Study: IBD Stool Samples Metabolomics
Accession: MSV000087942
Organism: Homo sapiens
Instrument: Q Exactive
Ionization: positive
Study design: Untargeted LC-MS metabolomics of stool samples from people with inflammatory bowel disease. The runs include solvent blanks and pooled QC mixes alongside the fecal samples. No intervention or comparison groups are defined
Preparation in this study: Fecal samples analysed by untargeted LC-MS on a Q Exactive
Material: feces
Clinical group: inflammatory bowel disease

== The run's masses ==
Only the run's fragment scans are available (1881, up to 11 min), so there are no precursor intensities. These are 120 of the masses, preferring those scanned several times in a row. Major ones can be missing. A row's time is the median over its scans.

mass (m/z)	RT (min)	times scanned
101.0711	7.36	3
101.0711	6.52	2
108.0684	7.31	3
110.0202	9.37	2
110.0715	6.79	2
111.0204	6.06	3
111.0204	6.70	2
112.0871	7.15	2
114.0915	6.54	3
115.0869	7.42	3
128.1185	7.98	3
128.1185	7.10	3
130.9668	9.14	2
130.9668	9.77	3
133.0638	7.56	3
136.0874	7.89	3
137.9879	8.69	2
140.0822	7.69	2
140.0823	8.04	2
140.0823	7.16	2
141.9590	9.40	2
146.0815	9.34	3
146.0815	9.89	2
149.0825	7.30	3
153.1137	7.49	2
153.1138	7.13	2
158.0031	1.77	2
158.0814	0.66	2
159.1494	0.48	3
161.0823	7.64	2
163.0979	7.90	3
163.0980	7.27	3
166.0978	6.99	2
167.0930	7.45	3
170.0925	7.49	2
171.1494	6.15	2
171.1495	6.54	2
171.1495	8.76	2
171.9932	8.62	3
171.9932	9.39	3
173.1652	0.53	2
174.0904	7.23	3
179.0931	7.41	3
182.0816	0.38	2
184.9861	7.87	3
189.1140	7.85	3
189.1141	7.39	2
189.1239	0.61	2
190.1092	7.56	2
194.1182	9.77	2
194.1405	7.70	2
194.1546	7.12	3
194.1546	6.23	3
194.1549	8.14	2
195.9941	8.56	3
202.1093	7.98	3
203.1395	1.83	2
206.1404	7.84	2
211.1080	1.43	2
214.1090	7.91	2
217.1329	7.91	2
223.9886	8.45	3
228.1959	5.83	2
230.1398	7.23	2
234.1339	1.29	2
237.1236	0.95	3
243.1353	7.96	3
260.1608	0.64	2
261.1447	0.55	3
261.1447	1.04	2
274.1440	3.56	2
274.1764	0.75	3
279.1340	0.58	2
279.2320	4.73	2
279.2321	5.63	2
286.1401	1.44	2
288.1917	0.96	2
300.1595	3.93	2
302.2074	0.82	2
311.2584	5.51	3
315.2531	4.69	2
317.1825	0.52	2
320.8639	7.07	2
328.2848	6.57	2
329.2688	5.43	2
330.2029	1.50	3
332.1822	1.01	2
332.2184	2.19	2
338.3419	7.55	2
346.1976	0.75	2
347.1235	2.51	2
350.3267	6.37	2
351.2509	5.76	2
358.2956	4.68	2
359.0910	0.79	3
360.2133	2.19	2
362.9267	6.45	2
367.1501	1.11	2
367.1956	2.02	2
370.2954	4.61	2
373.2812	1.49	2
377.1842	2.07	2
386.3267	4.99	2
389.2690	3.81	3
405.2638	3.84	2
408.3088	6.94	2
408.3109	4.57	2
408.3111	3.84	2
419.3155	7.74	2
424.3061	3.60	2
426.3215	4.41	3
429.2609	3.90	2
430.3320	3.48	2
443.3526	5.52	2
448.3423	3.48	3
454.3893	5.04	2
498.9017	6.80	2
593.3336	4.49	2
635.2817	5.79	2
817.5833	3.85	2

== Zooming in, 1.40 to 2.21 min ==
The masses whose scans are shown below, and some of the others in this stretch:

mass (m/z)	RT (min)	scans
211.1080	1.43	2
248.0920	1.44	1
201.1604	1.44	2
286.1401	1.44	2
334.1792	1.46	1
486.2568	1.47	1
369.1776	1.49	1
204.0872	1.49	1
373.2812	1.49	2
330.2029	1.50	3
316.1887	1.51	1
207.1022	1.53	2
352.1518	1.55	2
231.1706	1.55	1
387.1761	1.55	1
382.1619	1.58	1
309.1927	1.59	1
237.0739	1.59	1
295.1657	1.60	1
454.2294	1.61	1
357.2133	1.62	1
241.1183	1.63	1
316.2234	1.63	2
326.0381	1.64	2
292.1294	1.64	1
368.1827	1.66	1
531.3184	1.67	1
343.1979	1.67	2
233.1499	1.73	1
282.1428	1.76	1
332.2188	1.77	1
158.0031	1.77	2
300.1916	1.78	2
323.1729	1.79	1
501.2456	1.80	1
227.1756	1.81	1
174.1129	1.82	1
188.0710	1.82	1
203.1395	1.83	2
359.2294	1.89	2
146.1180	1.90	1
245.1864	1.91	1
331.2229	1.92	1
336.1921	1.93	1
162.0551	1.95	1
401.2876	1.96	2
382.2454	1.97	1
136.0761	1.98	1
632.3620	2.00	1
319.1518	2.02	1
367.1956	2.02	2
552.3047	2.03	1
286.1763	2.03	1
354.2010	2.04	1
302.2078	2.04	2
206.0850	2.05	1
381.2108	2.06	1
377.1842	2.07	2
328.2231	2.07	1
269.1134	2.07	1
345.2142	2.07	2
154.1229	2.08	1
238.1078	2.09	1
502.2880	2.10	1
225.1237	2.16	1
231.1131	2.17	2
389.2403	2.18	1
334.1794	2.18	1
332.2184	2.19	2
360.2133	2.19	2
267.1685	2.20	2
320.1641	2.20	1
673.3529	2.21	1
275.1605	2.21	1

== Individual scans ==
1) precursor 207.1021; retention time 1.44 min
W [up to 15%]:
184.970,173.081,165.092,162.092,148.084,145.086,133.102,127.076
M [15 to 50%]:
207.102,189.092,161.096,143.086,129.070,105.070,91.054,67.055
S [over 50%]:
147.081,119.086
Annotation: Ion formula C12H15O3+; adduct and structure open.
Peaks: 207.102 precursor; 189.092 C12H13O2+ loss of H2O; 165.092 C10H13O2+ loss of C2H2O; 161.096 C11H13O+ loss of CH2O2; 147.081 C10H11O+ loss of C2H4O2; 143.086 C11H11+ loss of CH2O2 + H2O; 133.102 C10H13+ loss of C2H2O3; 129.070 C10H9+ loss of C2H6O3; 127.076 C7H11O2+ loss of C5H4O; 119.086 C9H11+ loss of C3H4O3; 105.070 C8H9+; 91.054 C7H7+; 67.055 C5H7+

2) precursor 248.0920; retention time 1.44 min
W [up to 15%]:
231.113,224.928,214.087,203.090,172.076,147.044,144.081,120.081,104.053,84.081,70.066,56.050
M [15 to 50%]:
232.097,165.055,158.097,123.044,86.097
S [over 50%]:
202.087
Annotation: Likely formula C13H13NO4 ([M+H]+, ion C13H14NO4+).
Peaks: 202.087 C12H12NO2+ loss of CH2O2; 172.076 C11H10NO+ loss of C2H4O3; 165.055 C9H9O3+ loss of C4H5NO; 158.097 C11H12N+ loss of C2H2O4; 147.044 C9H7O2+; 144.081 C10H10N+; 123.044 C7H7O2+; 120.081 C8H10N+; 84.081 C5H10N+; 70.066 C4H8N+; 56.050 C3H6N+
Structure candidates for C13H13NO4 [M+H]+, most likely first: 2-(but-2-ynoylamino)-3-(4-hydroxyphenyl)propanoic acid, CC#CC(=O)NC(Cc1ccc(O)cc1)C(=O)O: 0.38; none of these: 0.62

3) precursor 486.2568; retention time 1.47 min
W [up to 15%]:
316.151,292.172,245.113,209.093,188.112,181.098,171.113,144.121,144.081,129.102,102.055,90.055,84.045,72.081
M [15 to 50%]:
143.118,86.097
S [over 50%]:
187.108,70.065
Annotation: Likely formula C21H35N5O8 ([M+H]+, ion C21H36N5O8+).
Peaks: 245.113 C10H17N2O5+; 209.093 C10H13N2O3+; 187.108 C8H15N2O3+; 181.098 C9H13N2O2+; 171.113 C8H15N2O2+; 144.081 C10H10N+; 143.118 C7H15N2O+; 129.102 C6H13N2O+; 102.055 C4H8NO2+; 90.055 C3H8NO2+; 86.097 C5H12N+; 84.045 C4H6NO+; 70.065 C4H8N+

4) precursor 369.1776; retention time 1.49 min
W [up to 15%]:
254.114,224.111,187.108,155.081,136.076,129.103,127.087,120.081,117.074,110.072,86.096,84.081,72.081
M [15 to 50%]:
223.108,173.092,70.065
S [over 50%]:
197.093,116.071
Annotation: Likely formula C16H24N4O6 ([M+H]+, ion C16H25N4O6+).
Peaks: 254.114 C11H16N3O4+; 223.108 C11H15N2O3+; 197.093 C9H13N2O3+; 187.108 C8H15N2O3+; 173.092 C7H13N2O3+; 155.081 C7H11N2O2+; 136.076 C8H10NO+; 129.103 C6H13N2O+; 127.087 C6H11N2O+; 120.081 C8H10N+; 116.071 C5H10NO2+; 110.072 C5H8N3+; 86.096 C5H12N+; 84.081 C5H10N+; 72.081 C4H10N+; 70.065 C4H8N+

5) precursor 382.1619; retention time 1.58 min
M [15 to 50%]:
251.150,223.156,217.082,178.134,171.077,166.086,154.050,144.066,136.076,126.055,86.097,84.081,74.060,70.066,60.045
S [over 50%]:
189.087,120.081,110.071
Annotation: Likely formula C17H23N3O7 ([M+H]+, ion C17H24N3O7+).
Peaks: 217.082 C8H13N2O5+; 189.087 C7H13N2O4+; 178.134 C10H16N3+; 171.077 C7H11N2O3+; 166.086 C9H12NO2+; 154.050 C7H8NO3+; 144.066 C6H10NO3+; 136.076 C8H10NO+; 126.055 C6H8NO2+; 120.081 C8H10N+; 110.071 C5H8N3+; 86.097 C5H12N+; 84.081 C5H10N+; 74.060 C3H8NO+; 70.066 C4H8N+; 60.045 C2H6NO+
Structure candidates for C17H23N3O7 [M+H]+, most likely first: Asp-Thr-Phe, CC(O)C(NC(=O)C(N)CC(=O)O)C(=O)NC(Cc1ccccc1)C(=O)O: 0.09; Ser-Glu-Phe, NC(CO)C(=O)NC(CCC(=O)O)C(=O)NC(Cc1ccccc1)C(=O)O: 0.07; Glu-Ser-Phe, NC(CCC(=O)O)C(=O)NC(CO)C(=O)NC(Cc1ccccc1)C(=O)O: 0.04; none of these: 0.80

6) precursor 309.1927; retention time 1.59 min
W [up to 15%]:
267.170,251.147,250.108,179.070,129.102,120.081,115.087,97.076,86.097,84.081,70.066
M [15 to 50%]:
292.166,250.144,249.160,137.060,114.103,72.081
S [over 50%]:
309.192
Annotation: Likely formula C15H24N4O3 ([M+H]+, ion C15H25N4O3+).
Peaks: 309.192 precursor; 292.166 C15H22N3O3+ loss of NH3; 267.170 C14H23N2O3+ loss of CH2N2; 250.144 C14H20NO3+ loss of CH5N3; 249.160 C14H21N2O2+ loss of CH4N2O; 179.070 C10H11O3+; 137.060 C8H9O2+; 129.102 C6H13N2O+; 120.081 C8H10N+; 115.087 C5H11N2O+; 114.103 C5H12N3+; 97.076 C5H9N2+; 86.097 C5H12N+; 84.081 C5H10N+; 72.081 C4H10N+; 70.066 C4H8N+
Structure candidates for C15H24N4O3 [M+H]+, most likely first: COc1cc(CCC(=O)NCCCCNC(=N)N)ccc1O (in silico): 0.13; COc1ccc(CCC(=O)NCCCCNC(=N)N)cc1O (in silico): 0.07; none of these: 0.80

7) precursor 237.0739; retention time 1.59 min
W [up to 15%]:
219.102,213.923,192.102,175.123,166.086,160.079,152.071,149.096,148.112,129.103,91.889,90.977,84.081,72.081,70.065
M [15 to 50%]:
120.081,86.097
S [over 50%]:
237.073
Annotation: Low-mass fragments fit 129.103 C6H13N2O+, 86.097 C5H12N+, 84.081 C5H10N+, 72.081 C4H10N+, 70.065 C4H8N+. Formula: undetermined. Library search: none.

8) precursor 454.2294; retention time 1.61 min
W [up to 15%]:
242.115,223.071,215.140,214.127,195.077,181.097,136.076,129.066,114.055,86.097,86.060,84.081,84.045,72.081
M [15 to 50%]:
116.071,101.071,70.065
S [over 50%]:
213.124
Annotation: Likely formula C20H31N5O7 ([M+H]+, ion C20H32N5O7+). Likely class: Polypeptides.
Peaks: 242.115 C10H16N3O4+; 223.071 C10H11N2O4+; 213.124 C10H17N2O3+; 195.077 C9H11N2O3+; 181.097 C9H13N2O2+; 136.076 C8H10NO+; 129.066 C5H9N2O2+; 116.071 C5H10NO2+; 114.055 C5H8NO2+; 101.071 C4H9N2O+; 84.081 C5H10N+; 84.045 C4H6NO+; 70.065 C4H8N+
Structure candidates for C20H31N5O7 [M+H]+, most likely first: CC(=O)NC(C)C(=O)NC(CCC(N)=O)C(=O)N1CCCC1C(=O)N1CCCC1C(=O)O (in silico): 0.22; none of these: 0.78

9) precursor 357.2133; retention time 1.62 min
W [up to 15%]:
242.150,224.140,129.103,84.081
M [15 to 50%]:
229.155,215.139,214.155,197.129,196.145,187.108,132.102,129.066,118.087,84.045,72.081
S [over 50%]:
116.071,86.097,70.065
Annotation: Likely formula C16H28N4O5 ([M+H]+, ion C16H29N4O5+).
Peaks: 242.150 C11H20N3O3+; 229.155 C11H21N2O3+; 224.140 C11H18N3O2+; 215.139 C10H19N2O3+; 214.155 C10H20N3O2+; 197.129 C10H17N2O2+; 196.145 C10H18N3O+; 187.108 C8H15N2O3+; 132.102 C6H14NO2+; 129.103 C6H13N2O+; 129.066 C5H9N2O2+; 118.087 C5H12NO2+; 116.071 C5H10NO2+; 86.097 C5H12N+; 84.081 C5H10N+; 84.045 C4H6NO+; 72.081 C4H10N+; 70.065 C4H8N+
Structure candidates for C16H28N4O5 [M+H]+, most likely first: Gln-Leu-Pro, CC(C)CC(NC(=O)C(N)CCC(N)=O)C(=O)N1CCCC1C(=O)O: 0.12; Gln-Ile-Pro, CCC(C)C(NC(=O)C(N)CCC(N)=O)C(=O)N1CCCC1C(=O)O: 0.08; none of these: 0.80

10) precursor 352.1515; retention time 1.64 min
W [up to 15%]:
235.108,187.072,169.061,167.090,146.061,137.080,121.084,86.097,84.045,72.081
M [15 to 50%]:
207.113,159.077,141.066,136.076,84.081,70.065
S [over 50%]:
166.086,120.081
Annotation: [M+H]+ of C16H21N3O6; probably Glu-Gly-Phe, NC(CCC(=O)O)C(=O)NCC(=O)NC(Cc1ccccc1)C(=O)O or a near isomer. Likely class: Polypeptides.
Peaks: 235.108 C12H15N2O3+; 207.113 C11H15N2O2+; 187.072 C7H11N2O4+; 169.061 C7H9N2O3+; 166.086 C9H12NO2+; 159.077 C6H11N2O3+; 146.061 C9H8NO+; 141.066 C6H9N2O2+; 136.076 C8H10NO+; 120.081 C8H10N+; 86.097 C5H12N+; 84.081 C5H10N+; 84.045 C4H6NO+; 72.081 C4H10N+; 70.065 C4H8N+

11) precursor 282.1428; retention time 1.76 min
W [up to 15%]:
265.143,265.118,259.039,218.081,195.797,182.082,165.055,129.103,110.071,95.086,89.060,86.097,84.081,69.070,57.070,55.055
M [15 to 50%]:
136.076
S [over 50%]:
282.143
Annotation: Likely formula C11H21N3O4 ([M+Na]+, ion C11H21N3NaO4+). Likely class: Carboxylic acids and derivatives. Another ion of the same compound would help confirm this.
Peaks: 282.143 precursor; 182.082 C9H12NO3+; 165.055 C9H9O3+; 136.076 C8H10NO+; 129.103 C6H13N2O+; 110.071 C5H8N3+; 95.086 C7H11+; 89.060 C4H9O2+; 86.097 C5H12N+; 84.081 C5H10N+; 69.070 C5H9+; 57.070 C4H9+; 55.055 C4H7+

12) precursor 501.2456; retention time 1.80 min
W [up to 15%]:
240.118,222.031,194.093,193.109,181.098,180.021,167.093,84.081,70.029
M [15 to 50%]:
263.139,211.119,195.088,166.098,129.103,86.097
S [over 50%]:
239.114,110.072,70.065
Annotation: Likely formula C24H32N6O6 ([M+H]+, ion C24H33N6O6+). Likely class: Polypeptides.
Peaks: 263.139 C14H19N2O3+; 239.114 C10H15N4O3+; 211.119 C9H15N4O2+; 195.088 C8H11N4O2+; 194.093 C9H12N3O2+; 193.109 C9H13N4O+; 181.098 C9H13N2O2+; 167.093 C7H11N4O+; 166.098 C8H12N3O+; 129.103 C6H13N2O+; 110.072 C5H8N3+; 86.097 C5H12N+; 84.081 C5H10N+; 70.065 C4H8N+; 70.029 C3H4NO+
Structure candidates for C24H32N6O6 [M+H]+, most likely first: CC(O)C(NC(=O)C(N)Cc1cnc[nH]1)C(=O)N1CCCC1C(=O)NC(Cc1ccccc1)C(=O)O (in silico): 0.21; none of these: 0.79

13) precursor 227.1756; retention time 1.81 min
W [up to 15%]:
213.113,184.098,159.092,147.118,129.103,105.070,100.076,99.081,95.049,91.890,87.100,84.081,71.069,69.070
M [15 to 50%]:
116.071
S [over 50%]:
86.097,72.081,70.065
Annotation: Level 3: related to the [M+H]+ ion of Leucylproline, CC(C)CC(N)C(=O)N1CCCC1C(=O)O, with +CH2 -O (-1.9793 Da). (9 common, 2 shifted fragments) So [M+H]+ of C12H22N2O2. The link is tentative.
Peaks: 147.118 C11H15+; 129.103 C6H13N2O+ loss of C6H10O; 116.071 C5H10NO2+; 105.070 C8H9+; 86.097 C5H12N+; 84.081 C5H10N+; 72.081 C4H10N+; 70.065 C4H8N+; 69.070 C5H9+

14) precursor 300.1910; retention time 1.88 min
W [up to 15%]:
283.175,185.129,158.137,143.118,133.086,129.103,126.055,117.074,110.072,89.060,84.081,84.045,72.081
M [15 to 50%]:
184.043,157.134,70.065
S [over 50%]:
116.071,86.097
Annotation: Likely formula C14H25N3O4 ([M+H]+, ion C14H26N3O4+). Likely class: Carboxylic acids and derivatives.
Peaks: 185.129 C9H17N2O2+; 157.134 C8H17N2O+; 129.103 C6H13N2O+; 116.071 C5H10NO2+; 86.097 C5H12N+; 84.081 C5H10N+; 72.081 C4H10N+; 70.065 C4H8N+
Structure candidates for C14H25N3O4 [M+H]+, most likely first: Ala-Ile-Pro, CCC(C)C(NC(=O)C(C)N)C(=O)N1CCCC1C(=O)O: 0.50; Ala-Leu-Pro, CC(C)CC(NC(=O)C(C)N)C(=O)N1CCCC1C(=O)O: 0.04; Leu-Ala-Pro, CC(C)CC(N)C(=O)NC(C)C(=O)N1CCCC1C(=O)O: 0.03; none of these: 0.43

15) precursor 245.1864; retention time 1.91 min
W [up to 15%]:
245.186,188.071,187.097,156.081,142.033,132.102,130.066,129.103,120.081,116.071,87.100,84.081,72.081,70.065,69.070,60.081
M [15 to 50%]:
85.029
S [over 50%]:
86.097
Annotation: C12H24N2O3, [M+H]+: Leucylleucine or an isomer (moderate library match). CC(C)CC(N)C(=O)NC(CC(C)C)C(=O)O Ambiguous: H-Leu-Ile-OH (CCC(C)C(NC(=O)C(N)CC(C)C)C(=O)O) fits too.
Peaks: 245.186 precursor; 132.102 C6H14NO2+; 129.103 C6H13N2O+; 120.081 C8H10N+; 86.097 C5H12N+; 84.081 C5H10N+; 72.081 C4H10N+; 70.065 C4H8N+

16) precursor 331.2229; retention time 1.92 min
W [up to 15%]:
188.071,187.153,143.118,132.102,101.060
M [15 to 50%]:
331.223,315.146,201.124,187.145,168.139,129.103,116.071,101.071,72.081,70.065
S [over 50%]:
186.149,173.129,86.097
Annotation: Likely formula C16H30N2O5 ([M+H]+, ion C16H31N2O5+). Likely class: Carboxylic acids and derivatives.
Peaks: 331.223 precursor; 201.124 C9H17N2O3+; 187.145 C9H19N2O2+; 186.149 C10H20NO2+; 173.129 C8H17N2O2+; 168.139 C10H18NO+; 143.118 C7H15N2O+; 132.102 C6H14NO2+; 129.103 C6H13N2O+; 116.071 C5H10NO2+; 101.071 C4H9N2O+; 101.060 C5H9O2+; 86.097 C5H12N+; 72.081 C4H10N+; 70.065 C4H8N+

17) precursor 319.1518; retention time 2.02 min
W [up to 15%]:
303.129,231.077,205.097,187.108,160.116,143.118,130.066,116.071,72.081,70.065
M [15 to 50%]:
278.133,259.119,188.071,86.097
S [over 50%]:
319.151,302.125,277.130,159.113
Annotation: Best ion formula, uncertain: C14H19N6O3+. This scan alone may not settle the call.
Peaks: 319.151 precursor; 302.125 C14H16N5O3+ loss of NH3; 277.130 C13H17N4O3+ loss of CH2N2; 259.119 C13H15N4O2+ loss of CH4N2O; 231.077 C12H11N2O3+ loss of C2H8N4; 205.097 C11H13N2O2+; 188.071 C11H10NO2+; 187.108 C8H15N2O3+; 159.113 C7H15N2O2+; 143.118 C7H15N2O+; 130.066 C9H8N+; 116.071 C5H10NO2+; 86.097 C5H12N+; 72.081 C4H10N+; 70.065 C4H8N+

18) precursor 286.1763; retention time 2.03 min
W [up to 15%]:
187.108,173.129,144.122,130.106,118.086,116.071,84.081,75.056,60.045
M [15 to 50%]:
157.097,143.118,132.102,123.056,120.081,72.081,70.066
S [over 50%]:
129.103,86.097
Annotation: Best ion formula, uncertain: C13H24N3O4+. Likely class: Carboxylic acids and derivatives.
Peaks: 187.108 C8H15N2O3+ loss of C5H9NO; 173.129 C8H17N2O2+; 157.097 C7H13N2O2+; 143.118 C7H15N2O+; 132.102 C6H14NO2+; 129.103 C6H13N2O+; 123.056 C6H7N2O+; 120.081 C8H10N+; 118.086 C5H12NO2+; 116.071 C5H10NO2+; 86.097 C5H12N+; 84.081 C5H10N+; 75.056 C2H7N2O+; 72.081 C4H10N+; 70.066 C4H8N+; 60.045 C2H6NO+
Structure candidates for C13H23N3O4 [M+H]+, most likely first: CC(C)CC(N)C(=O)NCC(=O)N1CCCC1C(=O)O: 0.14; none of these: 0.86

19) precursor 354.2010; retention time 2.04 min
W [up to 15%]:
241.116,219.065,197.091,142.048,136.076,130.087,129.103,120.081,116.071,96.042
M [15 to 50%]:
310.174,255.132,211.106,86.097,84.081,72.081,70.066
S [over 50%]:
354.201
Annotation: Likely formula C15H29N3O5 ([M+Na]+, ion C15H29N3NaO5+).
Peaks: 354.201 precursor; 310.174 C13H25N3NaO4+ loss of C2H4O; 255.132 C10H20N2NaO4+ loss of C5H9NO; 241.116 C9H18N2NaO4+; 211.106 C8H16N2NaO3+; 197.091 C7H14N2NaO3+; 142.048 C4H9NNaO3+; 136.076 C8H10NO+; 130.087 C6H12NO2+; 129.103 C6H13N2O+; 120.081 C8H10N+; 116.071 C5H10NO2+; 96.042 C3H7NNaO+; 86.097 C5H12N+; 84.081 C5H10N+; 72.081 C4H10N+; 70.066 C4H8N+

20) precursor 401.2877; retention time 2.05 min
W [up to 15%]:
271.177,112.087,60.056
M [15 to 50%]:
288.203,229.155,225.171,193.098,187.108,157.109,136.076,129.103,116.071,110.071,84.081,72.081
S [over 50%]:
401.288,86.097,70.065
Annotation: Likely formula C18H36N6O4 ([M+H]+, ion C18H37N6O4+). Likely class: Polypeptides.
Peaks: 401.288 precursor; 288.203 C12H26N5O3+; 271.177 C12H23N4O3+; 229.155 C11H21N2O3+; 225.171 C11H21N4O+; 193.098 C10H13N2O2+; 187.108 C8H15N2O3+; 157.109 C6H13N4O+; 136.076 C8H10NO+; 129.103 C6H13N2O+; 116.071 C5H10NO2+; 112.087 C5H10N3+; 110.071 C5H8N3+; 86.097 C5H12N+; 84.081 C5H10N+; 72.081 C4H10N+; 70.065 C4H8N+

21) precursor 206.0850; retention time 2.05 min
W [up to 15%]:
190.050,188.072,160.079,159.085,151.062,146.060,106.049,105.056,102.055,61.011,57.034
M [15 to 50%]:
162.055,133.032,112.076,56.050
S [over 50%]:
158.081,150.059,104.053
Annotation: [M+H]+ of C8H15NO3S; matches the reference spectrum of CCC(=O)NC(CCSC)C(=O)O. Stereochemistry is not determined.
Peaks: 160.079 C7H14NOS+ loss of CH2O2; 158.081 C7H12NO3+ loss of CH4S; 150.059 C5H12NO2S+ (*NC(CCSC)C(=O)O); 133.032 C5H9O2S+ (*C(CCSC)C(=O)O); 112.076 C6H10NO+ loss of C2H6O2S; 104.053 C4H10NS+; 102.055 C4H8NO2+; 61.011 C2H5S+; 57.034 C3H5O+; 56.050 C3H6N+

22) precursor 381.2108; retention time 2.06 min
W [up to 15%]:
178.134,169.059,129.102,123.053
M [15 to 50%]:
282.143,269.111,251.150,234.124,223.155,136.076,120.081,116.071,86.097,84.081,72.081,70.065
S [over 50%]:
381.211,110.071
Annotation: Likely formula C16H30N4O5 ([M+Na]+, ion C16H30N4NaO5+).
Peaks: 381.211 precursor; 282.143 C11H21N3NaO4+ loss of C5H9NO; 269.111 C10H18N2NaO5+; 251.150 C12H19N4O2+; 178.134 C10H16N3+; 169.059 C5H10N2NaO3+; 136.076 C8H10NO+; 129.102 C6H13N2O+; 123.053 C4H8N2NaO+; 120.081 C8H10N+; 116.071 C5H10NO2+; 110.071 C5H8N3+; 86.097 C5H12N+; 84.081 C5H10N+; 72.081 C4H10N+; 70.065 C4H8N+
Structure candidates for C16H30N4O5 [M+Na]+, most likely first: Ile-Gln-Val, CCC(C)C(N)C(=O)NC(CCC(N)=O)C(=O)NC(C(=O)O)C(C)C: 0.14; Leu-Gln-Val, CC(C)CC(N)C(=O)NC(CCC(N)=O)C(=O)NC(C(=O)O)C(C)C: 0.03; none of these: 0.83

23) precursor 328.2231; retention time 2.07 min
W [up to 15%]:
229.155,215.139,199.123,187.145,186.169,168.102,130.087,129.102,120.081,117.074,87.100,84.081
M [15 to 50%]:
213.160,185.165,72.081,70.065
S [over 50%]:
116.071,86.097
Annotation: Likely formula C16H29N3O4 ([M+H]+, ion C16H30N3O4+).
Peaks: 213.160 C11H21N2O2+; 187.145 C9H19N2O2+; 185.165 C10H21N2O+; 130.087 C6H12NO2+; 116.071 C5H10NO2+; 86.097 C5H12N+; 84.081 C5H10N+; 72.081 C4H10N+; 70.065 C4H8N+
Structure candidates for C16H29N3O4 [M+H]+, most likely first: Ile-Val-Pro, CCC(C)C(N)C(=O)NC(C(=O)N1CCCC1C(=O)O)C(C)C: 0.10; Val-Ile-Pro, CCC(C)C(NC(=O)C(N)C(C)C)C(=O)N1CCCC1C(=O)O: 0.08; Leu-Val-Pro, CC(C)CC(N)C(=O)NC(C(=O)N1CCCC1C(=O)O)C(C)C: 0.06; Val-Leu-Pro, CC(C)CC(NC(=O)C(N)C(C)C)C(=O)N1CCCC1C(=O)O: 0.04; none of these: 0.72

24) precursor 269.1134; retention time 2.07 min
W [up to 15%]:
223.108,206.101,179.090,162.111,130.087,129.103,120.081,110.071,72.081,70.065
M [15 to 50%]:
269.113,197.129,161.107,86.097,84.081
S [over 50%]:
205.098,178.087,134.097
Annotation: Ion formula C12H17N2O5+; adduct and structure open. Likely class: Carboxylic acids and derivatives.
Peaks: 269.113 precursor; 223.108 C11H15N2O3+ loss of CH2O2; 205.098 C11H13N2O2+ loss of CH2O2 + H2O; 197.129 C10H17N2O2+ loss of C2O3; 178.087 C10H12NO2+ loss of C2H5NO3; 161.107 C10H13N2+; 134.097 C9H12N+; 130.087 C6H12NO2+; 129.103 C6H13N2O+; 120.081 C8H10N+; 86.097 C5H12N+; 84.081 C5H10N+; 72.081 C4H10N+; 70.065 C4H8N+

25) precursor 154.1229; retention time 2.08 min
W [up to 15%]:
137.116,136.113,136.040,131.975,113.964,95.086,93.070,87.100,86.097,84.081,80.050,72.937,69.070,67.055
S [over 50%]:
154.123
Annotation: Ion formula C9H16NO+; adduct and structure open.
Peaks: 154.123 precursor; 136.113 C9H14N+ loss of H2O; 95.086 C7H11+ loss of C2H5NO; 86.097 C5H12N+ loss of C4H4O; 84.081 C5H10N+ loss of C4H6O; 80.050 C5H6N+ loss of C4H10O; 67.055 C5H7+ loss of C4H9NO

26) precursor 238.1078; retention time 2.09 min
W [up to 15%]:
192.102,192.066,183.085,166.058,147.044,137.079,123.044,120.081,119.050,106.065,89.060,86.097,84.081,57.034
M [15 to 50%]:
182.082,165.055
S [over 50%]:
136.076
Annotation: C12H15NO4, [M+H]+, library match (level 2). SMILES CCC(=O)NC(Cc1ccc(O)cc1)C(=O)O.
Peaks: 192.102 C11H14NO2+ loss of CH2O2; 182.082 C9H12NO3+ (*NC(Cc1ccc(O)cc1)C(=O)O); 165.055 C9H9O3+ (*C(Cc1ccc(O)cc1)C(=O)O); 147.044 C9H7O2+ loss of C3H9NO2; 136.076 C8H10NO+ tyrosine immonium; 123.044 C7H7O2+; 119.050 C8H7O+; 89.060 C4H9O2+; 86.097 C5H12N+; 57.034 C3H5O+

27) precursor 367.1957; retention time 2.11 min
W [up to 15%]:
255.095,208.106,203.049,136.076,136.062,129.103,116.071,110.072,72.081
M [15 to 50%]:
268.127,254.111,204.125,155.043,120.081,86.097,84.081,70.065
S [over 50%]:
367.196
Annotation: Likely formula C15H28N4O5 ([M+Na]+, ion C15H28N4NaO5+).
Peaks: 367.196 precursor; 268.127 C10H19N3NaO4+ loss of C5H9NO; 255.095 C9H16N2NaO5+; 254.111 C9H17N3NaO4+; 208.106 C8H15N3NaO2+; 155.043 C4H8N2NaO3+; 136.076 C8H10NO+; 129.103 C6H13N2O+; 120.081 C8H10N+; 116.071 C5H10NO2+; 110.072 C5H8N3+; 86.097 C5H12N+; 84.081 C5H10N+; 72.081 C4H10N+; 70.065 C4H8N+

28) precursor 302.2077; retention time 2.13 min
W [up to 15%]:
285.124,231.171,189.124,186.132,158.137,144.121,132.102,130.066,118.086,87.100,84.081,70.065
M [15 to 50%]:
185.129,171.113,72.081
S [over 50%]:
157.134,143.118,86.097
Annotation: Likely formula C14H27N3O4 ([M+H]+, ion C14H28N3O4+).
Peaks: 231.171 C11H23N2O3+ loss of C3H5NO; 185.129 C9H17N2O2+; 171.113 C8H15N2O2+; 157.134 C8H17N2O+; 143.118 C7H15N2O+; 132.102 C6H14NO2+; 130.066 C9H8N+; 118.086 C5H12NO2+; 86.097 C5H12N+; 72.081 C4H10N+; 70.065 C4H8N+

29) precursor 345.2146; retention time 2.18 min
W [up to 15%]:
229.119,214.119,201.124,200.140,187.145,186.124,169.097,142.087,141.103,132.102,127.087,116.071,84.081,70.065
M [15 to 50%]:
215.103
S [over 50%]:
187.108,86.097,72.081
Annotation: Elutes with scan 27, and the two masses fit one molecule, C15H28N4O5, as [M+Na]+ there and [M+H]+ here. The ion is then C15H29N4O5+.
Peaks: 229.119 C10H17N2O4+; 215.103 C9H15N2O4+; 214.119 C9H16N3O3+; 201.124 C9H17N2O3+; 200.140 C9H18N3O2+; 187.145 C9H19N2O2+; 187.108 C8H15N2O3+; 186.124 C8H16N3O2+; 169.097 C8H13N2O2+; 142.087 C7H12NO2+; 141.103 C7H13N2O+; 132.102 C6H14NO2+; 127.087 C6H11N2O+; 116.071 C5H10NO2+; 86.097 C5H12N+; 84.081 C5H10N+; 72.081 C4H10N+; 70.065 C4H8N+
Structure candidates for C15H28N4O5 [M+H]+, most likely first: Val-Asn-Ile, CCC(C)C(NC(=O)C(CC(N)=O)NC(=O)C(N)C(C)C)C(=O)O: 0.19; Val-Asn-Leu, CC(C)CC(NC(=O)C(CC(N)=O)NC(=O)C(N)C(C)C)C(=O)O: 0.05; none of these: 0.76

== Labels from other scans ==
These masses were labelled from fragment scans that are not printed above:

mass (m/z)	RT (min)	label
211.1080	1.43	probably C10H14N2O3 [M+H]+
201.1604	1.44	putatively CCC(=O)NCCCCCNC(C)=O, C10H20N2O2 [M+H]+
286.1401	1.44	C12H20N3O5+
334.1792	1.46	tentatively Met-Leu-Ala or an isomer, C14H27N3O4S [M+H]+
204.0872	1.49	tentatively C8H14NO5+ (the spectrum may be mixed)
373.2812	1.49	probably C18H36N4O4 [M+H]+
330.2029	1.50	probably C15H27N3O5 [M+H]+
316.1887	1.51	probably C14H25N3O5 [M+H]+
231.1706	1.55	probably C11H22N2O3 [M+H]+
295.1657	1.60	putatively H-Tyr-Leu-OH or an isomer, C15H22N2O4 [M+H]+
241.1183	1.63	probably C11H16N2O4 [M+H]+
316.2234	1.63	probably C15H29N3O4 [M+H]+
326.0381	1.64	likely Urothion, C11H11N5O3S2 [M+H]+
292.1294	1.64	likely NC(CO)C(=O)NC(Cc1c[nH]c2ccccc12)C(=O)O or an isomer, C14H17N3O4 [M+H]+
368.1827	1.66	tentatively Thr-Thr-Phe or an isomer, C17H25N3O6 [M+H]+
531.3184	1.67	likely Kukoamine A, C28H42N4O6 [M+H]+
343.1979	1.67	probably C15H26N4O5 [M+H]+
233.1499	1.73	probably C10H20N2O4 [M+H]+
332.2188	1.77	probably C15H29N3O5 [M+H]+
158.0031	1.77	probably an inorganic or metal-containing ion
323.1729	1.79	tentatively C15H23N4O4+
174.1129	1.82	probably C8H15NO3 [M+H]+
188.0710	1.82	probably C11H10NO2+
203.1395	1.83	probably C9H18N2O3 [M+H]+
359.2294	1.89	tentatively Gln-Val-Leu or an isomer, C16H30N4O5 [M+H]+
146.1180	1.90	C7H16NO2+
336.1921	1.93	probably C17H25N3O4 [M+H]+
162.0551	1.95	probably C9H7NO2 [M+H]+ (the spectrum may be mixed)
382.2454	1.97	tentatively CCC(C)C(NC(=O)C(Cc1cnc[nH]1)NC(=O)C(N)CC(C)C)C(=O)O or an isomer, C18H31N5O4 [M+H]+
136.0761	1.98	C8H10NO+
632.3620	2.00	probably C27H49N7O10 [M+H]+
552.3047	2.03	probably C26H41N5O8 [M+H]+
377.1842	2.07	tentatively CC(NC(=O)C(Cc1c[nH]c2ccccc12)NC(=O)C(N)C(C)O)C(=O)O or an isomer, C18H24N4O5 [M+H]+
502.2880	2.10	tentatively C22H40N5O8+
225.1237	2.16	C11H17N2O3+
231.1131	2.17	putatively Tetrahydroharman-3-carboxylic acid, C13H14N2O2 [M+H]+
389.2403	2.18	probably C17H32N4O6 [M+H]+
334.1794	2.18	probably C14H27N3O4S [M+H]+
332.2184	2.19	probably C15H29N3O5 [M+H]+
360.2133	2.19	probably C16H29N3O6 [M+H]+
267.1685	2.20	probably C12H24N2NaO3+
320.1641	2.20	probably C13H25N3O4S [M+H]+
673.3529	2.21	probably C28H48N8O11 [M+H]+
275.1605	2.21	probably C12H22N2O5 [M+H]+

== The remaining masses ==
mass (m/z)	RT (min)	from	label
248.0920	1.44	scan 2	probably C13H13NO4 [M+H]+
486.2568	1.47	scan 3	probably C21H35N5O8 [M+H]+
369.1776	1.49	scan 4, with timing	probably [M+NH4]+ of the molecule that gives 352.1518 (likely Glu-Gly-Phe or an isomer)
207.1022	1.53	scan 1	C12H15O3+
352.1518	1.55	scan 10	likely Glu-Gly-Phe or an isomer, C16H21N3O6 [M+H]+
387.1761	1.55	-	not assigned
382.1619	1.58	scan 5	probably C17H23N3O7 [M+H]+
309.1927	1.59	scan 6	probably C15H24N4O3 [M+H]+
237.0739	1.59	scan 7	not assigned
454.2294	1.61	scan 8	probably C20H31N5O7 [M+H]+
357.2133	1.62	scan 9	probably C16H28N4O5 [M+H]+
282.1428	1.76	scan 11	probably C11H21N3O4 [M+Na]+
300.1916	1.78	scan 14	probably C14H25N3O4 [M+H]+
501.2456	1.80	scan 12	probably C24H32N6O6 [M+H]+
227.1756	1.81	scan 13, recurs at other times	probably C12H22N2O2 [M+H]+ (perhaps background, or a peak's tail)
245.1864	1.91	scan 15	tentatively Leucylleucine or an isomer, C12H24N2O3 [M+H]+
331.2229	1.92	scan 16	probably C16H30N2O5 [M+H]+
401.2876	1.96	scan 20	probably C18H36N6O4 [M+H]+
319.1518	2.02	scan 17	tentatively C14H19N6O3+
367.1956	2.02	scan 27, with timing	probably [M+Na]+ of the molecule that gives 345.2142 (C15H28N4O5)
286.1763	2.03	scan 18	tentatively C13H24N3O4+
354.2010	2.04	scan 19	probably C15H29N3O5 [M+Na]+
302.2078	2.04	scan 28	probably C14H27N3O4 [M+H]+
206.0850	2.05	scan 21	putatively CCC(=O)NC(CCSC)C(=O)O, C8H15NO3S [M+H]+
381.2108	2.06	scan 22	probably C16H30N4O5 [M+Na]+
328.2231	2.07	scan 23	probably C16H29N3O4 [M+H]+
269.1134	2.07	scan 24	C12H17N2O5+
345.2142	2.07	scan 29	probably C15H28N4O5 [M+H]+
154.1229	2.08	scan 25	C9H16NO+
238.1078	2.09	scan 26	putatively CCC(=O)NC(Cc1ccc(O)cc1)C(=O)O, C12H15NO4 [M+H]+

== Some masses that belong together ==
- At 1.55 min, 2 masses probably come from one molecule, likely Glu-Gly-Phe or an isomer (C16H21N3O6): 352.1518 [M+H]+ and 369.1776 [M+NH4]+.
- At 2.07 min, 2 masses probably come from one molecule, C15H28N4O5: 345.2142 [M+H]+ and 367.1956 [M+Na]+.